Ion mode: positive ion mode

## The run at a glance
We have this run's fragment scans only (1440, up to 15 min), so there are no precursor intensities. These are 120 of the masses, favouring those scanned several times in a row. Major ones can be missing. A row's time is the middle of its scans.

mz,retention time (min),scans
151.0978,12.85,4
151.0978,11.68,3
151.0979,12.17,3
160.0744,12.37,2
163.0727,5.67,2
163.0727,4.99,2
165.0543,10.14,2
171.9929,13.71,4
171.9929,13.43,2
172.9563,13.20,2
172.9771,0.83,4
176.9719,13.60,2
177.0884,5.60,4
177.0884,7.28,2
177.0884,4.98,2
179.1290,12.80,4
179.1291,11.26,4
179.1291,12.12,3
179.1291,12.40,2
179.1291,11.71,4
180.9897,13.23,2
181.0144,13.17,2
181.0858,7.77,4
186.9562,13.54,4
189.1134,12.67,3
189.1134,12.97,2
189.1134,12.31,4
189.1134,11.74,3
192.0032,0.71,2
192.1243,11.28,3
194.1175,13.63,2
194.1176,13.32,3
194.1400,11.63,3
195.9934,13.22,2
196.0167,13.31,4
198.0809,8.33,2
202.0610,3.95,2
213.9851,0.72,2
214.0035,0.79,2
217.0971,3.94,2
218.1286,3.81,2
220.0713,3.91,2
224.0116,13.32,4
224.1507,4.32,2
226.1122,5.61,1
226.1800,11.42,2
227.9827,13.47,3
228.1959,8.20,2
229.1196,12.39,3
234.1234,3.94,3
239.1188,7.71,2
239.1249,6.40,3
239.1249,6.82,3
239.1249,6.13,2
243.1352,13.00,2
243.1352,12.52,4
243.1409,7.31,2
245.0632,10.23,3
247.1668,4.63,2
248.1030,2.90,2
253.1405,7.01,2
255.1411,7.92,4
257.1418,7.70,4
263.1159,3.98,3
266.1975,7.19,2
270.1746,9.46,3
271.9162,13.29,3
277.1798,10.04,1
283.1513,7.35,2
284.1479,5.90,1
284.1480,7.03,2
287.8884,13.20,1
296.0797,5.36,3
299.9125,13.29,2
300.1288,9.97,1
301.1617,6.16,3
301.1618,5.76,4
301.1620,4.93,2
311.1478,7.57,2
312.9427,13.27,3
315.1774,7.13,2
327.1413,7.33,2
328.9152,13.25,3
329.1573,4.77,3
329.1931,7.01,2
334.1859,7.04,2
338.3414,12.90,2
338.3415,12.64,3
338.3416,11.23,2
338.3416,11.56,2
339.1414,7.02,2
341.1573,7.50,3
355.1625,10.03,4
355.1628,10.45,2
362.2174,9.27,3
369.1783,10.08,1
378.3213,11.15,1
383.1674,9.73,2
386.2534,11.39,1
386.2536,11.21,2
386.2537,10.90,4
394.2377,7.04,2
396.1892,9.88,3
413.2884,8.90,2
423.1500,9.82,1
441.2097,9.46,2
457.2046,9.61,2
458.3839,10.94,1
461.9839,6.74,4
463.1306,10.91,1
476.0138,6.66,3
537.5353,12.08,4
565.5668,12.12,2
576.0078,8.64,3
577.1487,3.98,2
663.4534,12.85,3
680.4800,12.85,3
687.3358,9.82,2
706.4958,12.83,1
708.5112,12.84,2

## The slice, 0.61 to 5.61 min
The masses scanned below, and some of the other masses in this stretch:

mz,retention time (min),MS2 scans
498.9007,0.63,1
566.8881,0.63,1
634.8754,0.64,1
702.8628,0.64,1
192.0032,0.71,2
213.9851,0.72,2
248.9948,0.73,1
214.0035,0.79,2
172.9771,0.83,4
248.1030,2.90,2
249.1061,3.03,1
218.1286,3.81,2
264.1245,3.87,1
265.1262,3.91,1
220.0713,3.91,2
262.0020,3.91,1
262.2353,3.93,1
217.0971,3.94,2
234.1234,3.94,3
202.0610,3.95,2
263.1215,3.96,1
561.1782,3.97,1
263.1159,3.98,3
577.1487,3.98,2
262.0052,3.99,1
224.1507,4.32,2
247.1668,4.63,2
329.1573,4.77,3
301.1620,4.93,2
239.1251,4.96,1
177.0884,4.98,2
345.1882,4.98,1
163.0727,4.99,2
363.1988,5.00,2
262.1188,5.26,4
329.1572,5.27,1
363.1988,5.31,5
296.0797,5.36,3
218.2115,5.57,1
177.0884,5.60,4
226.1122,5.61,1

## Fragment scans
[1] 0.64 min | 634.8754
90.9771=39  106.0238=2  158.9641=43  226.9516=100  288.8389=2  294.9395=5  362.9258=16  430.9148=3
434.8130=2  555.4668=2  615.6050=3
Likely salt cluster ion.

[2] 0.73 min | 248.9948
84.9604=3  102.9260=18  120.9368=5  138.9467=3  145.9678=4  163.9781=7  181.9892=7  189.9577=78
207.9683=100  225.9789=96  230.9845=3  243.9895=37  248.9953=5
Likely inorganic or metal-containing ion.

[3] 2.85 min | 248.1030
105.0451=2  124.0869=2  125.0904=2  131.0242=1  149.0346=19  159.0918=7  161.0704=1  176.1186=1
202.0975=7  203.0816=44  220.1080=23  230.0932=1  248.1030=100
Ion C12H14N3O3+, likely [M+H]+ of C12H13N3O3; structure open.
Peak formulas, by exact mass:
- 105.0451: C6H5N2+
- 124.0869: C6H10N3+
- 149.0346: C7H5N2O2+
- 159.0918: C10H11N2+
- 202.0975: C11H12N3O+
- 203.0816: C11H11N2O2+
- 220.1080: C11H14N3O2+
- 248.1030: C12H14N3O3+ precursor

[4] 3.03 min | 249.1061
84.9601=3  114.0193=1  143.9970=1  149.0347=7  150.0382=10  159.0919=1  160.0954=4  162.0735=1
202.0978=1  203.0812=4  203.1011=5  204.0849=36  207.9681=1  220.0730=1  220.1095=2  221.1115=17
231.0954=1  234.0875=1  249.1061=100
Losses from the precursor: CO to 221.1115, CH3NO to 204.0849, CH2O2 to 203.1011. Candidate ion formulas, none certain: C13H17N2OS+ 0.49. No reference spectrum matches.

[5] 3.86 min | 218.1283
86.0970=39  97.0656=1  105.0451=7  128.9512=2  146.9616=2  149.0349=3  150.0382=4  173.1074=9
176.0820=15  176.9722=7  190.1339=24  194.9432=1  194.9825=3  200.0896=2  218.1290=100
Ion C12H16N3O+, likely [M+H]+ of C12H15N3O; structure open.
Peak formulas, by exact mass:
- 86.0970: C5H12N+
- 105.0451: C6H5N2+
- 173.1074: C11H13N2+
- 176.0820: C9H10N3O+
- 190.1339: C11H16N3+
- 218.1290: C12H16N3O+ precursor
Possible structures for C12H15N3O [M+H]+ (probability):
- 4-methyl-4-propan-2-yl-2-pyridin-2-yl-1H-imidazol-5-one, CC(C)C1(C)NC(c2ccccn2)=NC1=O (in silico): 15%
- other: 85%

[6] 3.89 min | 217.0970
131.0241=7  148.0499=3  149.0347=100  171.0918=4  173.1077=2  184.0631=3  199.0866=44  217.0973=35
Composition C12H13N2O2+; not identified further.
Peak formulas, by exact mass:
- 149.0347: C7H5N2O2+
- 199.0866: C12H11N2O+
- 217.0973: C12H13N2O2+ precursor

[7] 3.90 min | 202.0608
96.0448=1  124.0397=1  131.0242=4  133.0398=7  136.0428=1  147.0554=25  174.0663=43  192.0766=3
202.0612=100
Composition C10H8N3O2+; not identified further.
Peak formulas, by exact mass:
- 133.0398: C7H5N2O+
- 147.0554: C8H7N2O+
- 174.0663: C9H8N3O+
- 202.0612: C10H8N3O2+ precursor

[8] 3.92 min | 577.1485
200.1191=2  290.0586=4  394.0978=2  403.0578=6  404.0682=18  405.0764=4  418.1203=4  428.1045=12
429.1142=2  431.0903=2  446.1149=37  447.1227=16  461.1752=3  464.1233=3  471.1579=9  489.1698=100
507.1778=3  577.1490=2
Candidate ion formulas, none certain: C20H30N2NaO16+ 0.28. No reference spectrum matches.

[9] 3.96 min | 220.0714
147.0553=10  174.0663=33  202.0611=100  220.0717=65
Ion C10H10N3O3+, likely [M+H]+ of C10H9N3O3; structure open.
Peak formulas, by exact mass:
- 147.0553: C8H7N2O+
- 174.0663: C9H8N3O+
- 202.0611: C10H8N3O2+
- 220.0717: C10H10N3O3+ precursor

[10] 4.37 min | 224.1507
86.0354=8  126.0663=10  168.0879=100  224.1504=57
Ion C10H18N5O+, likely [M+H]+ of C10H17N5O; structure open. Class: Triazines.
Peak formulas, by exact mass:
- 126.0663: C5H8N3O+
- 168.0879: C6H10N5O+
- 224.1504: C10H18N5O+ precursor
Possible structures for C10H17N5O [M+H]+ (probability):
- CC(C)(C)Nc1nc(NC2CC2)nc(=O)[nH]1: 49%
- C=CCOc1nc(N)nc(NC(C)(C)C)n1 (in silico): 4%
- other: 47%

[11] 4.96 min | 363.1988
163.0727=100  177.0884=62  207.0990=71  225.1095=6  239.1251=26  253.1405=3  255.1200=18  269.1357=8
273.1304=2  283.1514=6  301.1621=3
Ion C13H27N6O6+, likely [M+H]+ of C13H26N6O6; structure open. Class: Organonitrogen compounds.
Peak formulas, by exact mass:
- 207.0990: C7H15N2O5+
- 225.1095: C7H17N2O6+
- 239.1251: C8H19N2O6+
- 269.1357: C10H17N6O3+
- 283.1514: C11H19N6O3+
Possible structures for C13H26N6O6 [M+H]+ (probability):
- COCN(CO)c1nc(N(CO)COC)nc(N(COC)COC)n1: 46%
- COCN(COC)c1nc(N(CO)CO)nc(N(COC)COC)n1: 23%
- other: 31%

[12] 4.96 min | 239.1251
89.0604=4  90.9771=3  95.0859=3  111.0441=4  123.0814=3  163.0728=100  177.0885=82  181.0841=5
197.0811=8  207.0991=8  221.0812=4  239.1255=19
Formula: undetermined. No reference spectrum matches.

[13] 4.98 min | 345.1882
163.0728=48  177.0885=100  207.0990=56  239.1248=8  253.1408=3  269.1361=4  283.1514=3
Composition C13H25N6O5+; not identified further. This ion alone may not settle the call.
Peak formulas, by exact mass:
- 207.0990: C7H15N2O5+

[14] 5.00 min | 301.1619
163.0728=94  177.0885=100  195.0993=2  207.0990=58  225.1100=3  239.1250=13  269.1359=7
Ion C11H21N6O4+, likely [M+H]+ of C11H20N6O4; structure open. This scan alone may not settle the call.
Peak formulas, by exact mass:
- 177.0885: C6H13N2O4+
- 207.0990: C8H11N6O+
- 239.1250: C9H15N6O2+
- 269.1359: C10H17N6O3+
Possible structures (probability):
- COCNc1nc(N(CO)COC)nc(N(CO)COC)n1 as [M+H-H2O]+: 15%
- COCNc1nc(NC(C)=O)nc(N(COC)COC)n1 as [M+H]+: 6%
- COCN(CO)c1nc(NCO)nc(N(COC)COC)n1 as [M+H-H2O]+: 5%
- COCNc1nc(N(C)COC)nc(N(C=O)COC)n1 as [M+H]+: 3%
- other: 71%

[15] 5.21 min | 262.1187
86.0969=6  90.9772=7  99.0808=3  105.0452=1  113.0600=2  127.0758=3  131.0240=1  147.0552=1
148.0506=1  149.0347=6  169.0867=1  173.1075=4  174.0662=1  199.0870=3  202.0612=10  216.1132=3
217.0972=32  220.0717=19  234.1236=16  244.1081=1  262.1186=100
Likely Imazapyr, CC(C)C1(C)NC(c2ncccc2C(=O)O)=NC1=O (C13H15N3O3, [M+H]+). Class: Carboxylic acids and derivatives.
Peak formulas, by exact mass:
- 86.0969: C5H12N+
- 99.0808: C6H11O+
- 113.0600: C6H9O2+
- 127.0758: C7H11O2+
- 148.0506: C7H6N3O+
- 149.0347: C7H5N2O2+
- 173.1075: C11H13N2+
- 199.0870: C12H11N2O+
- 202.0612: C10H8N3O2+
- 216.1132: C12H14N3O+
- 217.0972: C12H13N2O2+
- 220.0717: C10H10N3O3+
- 234.1236: C12H16N3O2+
- 262.1186: C13H16N3O3+ precursor
Possible structures for C13H15N3O3 [M+H]+ (probability):
- Imazapyr, CC(C)C1(C)NC(c2ncccc2C(=O)O)=NC1=O: 85%
- other: 15%

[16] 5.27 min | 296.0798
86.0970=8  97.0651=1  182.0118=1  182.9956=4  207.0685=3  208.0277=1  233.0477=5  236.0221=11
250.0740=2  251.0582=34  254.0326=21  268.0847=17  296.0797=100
Ion C13H15ClN3O3+, likely [M+H]+ of C13H14ClN3O3; structure open. Class: Carboxylic acids and derivatives.
Peak formulas, by exact mass:
- 86.0970: C5H12N+
- 182.9956: C7H4ClN2O2+
- 207.0685: C11H12ClN2+
- 208.0277: C9H7ClN3O+
- 233.0477: C12H10ClN2O+
- 236.0221: C10H7ClN3O2+
- 251.0582: C12H12ClN2O2+
- 254.0326: C10H9ClN3O3+
- 268.0847: C12H15ClN3O2+
- 296.0797: C13H15ClN3O3+ precursor
Possible structures for C13H14ClN3O3 [M+H]+ (probability):
- CC(C)C1(C)N=C(c2nccc(Cl)c2C(=O)O)NC1=O: 6%
- CC(C)C1(C)N=C(c2nc(Cl)ccc2C(=O)O)NC1=O: 4%
- other: 90%

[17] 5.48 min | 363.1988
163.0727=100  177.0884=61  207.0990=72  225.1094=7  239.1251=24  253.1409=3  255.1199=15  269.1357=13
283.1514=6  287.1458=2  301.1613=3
Ion C13H27N6O6+, likely [M+H]+ of C13H26N6O6; structure open. Class: Organonitrogen compounds.
Peak formulas, by exact mass:
- 207.0990: C7H15N2O5+
- 225.1094: C7H17N2O6+
- 239.1251: C8H19N2O6+
- 269.1357: C10H17N6O3+
- 283.1514: C11H19N6O3+
Possible structures for C13H26N6O6 [M+H]+ (probability):
- COCN(CO)c1nc(N(CO)COC)nc(N(COC)COC)n1: 46%
- COCN(COC)c1nc(N(CO)CO)nc(N(COC)COC)n1: 23%
- other: 31%

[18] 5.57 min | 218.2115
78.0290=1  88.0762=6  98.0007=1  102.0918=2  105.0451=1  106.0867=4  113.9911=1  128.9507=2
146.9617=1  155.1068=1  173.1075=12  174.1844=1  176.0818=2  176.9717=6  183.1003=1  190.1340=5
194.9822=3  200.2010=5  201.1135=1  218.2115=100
Tentative composition C12H28NO2+.

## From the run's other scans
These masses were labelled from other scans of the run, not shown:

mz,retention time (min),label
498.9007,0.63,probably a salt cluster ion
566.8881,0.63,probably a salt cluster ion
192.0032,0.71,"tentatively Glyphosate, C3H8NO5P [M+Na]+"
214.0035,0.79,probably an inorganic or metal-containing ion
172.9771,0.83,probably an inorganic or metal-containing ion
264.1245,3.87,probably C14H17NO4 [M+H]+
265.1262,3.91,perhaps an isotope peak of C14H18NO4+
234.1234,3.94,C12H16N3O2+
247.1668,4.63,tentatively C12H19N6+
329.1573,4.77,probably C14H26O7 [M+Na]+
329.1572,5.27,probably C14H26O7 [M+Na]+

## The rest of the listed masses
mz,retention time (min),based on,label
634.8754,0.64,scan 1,probably a salt cluster ion
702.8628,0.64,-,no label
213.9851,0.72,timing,probably [M+2Na-H]+ of the molecule that gives 192.0032 (tentatively Glyphosate)
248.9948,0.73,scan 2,probably an inorganic or metal-containing ion
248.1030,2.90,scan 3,probably C12H13N3O3 [M+H]+
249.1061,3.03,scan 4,no label
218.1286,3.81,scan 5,probably C12H15N3O [M+H]+
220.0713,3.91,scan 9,probably C10H9N3O3 [M+H]+
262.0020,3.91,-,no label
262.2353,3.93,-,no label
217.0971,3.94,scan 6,C12H13N2O2+
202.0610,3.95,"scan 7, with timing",probably [M+H-H2O]+ of the molecule that gives 220.0713 (C10H9N3O3)
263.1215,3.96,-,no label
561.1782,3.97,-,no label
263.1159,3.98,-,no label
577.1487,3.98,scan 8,no label
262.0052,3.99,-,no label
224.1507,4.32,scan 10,probably C10H17N5O [M+H]+
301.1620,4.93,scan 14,probably C11H20N6O4 [M+H]+
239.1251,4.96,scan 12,no label
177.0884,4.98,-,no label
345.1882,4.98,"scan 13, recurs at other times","probably C13H25N6O5+ (perhaps background, or a peak's tail)"
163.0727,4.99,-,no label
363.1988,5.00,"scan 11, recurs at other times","probably C13H26N6O6 [M+H]+ (perhaps background, or a peak's tail)"
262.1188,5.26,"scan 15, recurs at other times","likely Imazapyr, C13H15N3O3 [M+H]+ (perhaps background, or a peak's tail)"
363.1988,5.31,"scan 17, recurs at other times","probably C13H26N6O6 [M+H]+ (perhaps background, or a peak's tail)"
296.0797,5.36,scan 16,probably C13H14ClN3O3 [M+H]+
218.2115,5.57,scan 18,tentatively C12H28NO2+
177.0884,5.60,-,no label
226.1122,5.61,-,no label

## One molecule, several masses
- At 0.71 min, 2 masses probably come from one molecule, tentatively Glyphosate (C3H8NO5P): 192.0032 [M+Na]+ and 213.9851 [M+2Na-H]+.
- At 3.91 min, 2 masses probably come from one molecule, C10H9N3O3: 220.0713 [M+H]+ and 202.0610 [M+H-H2O]+.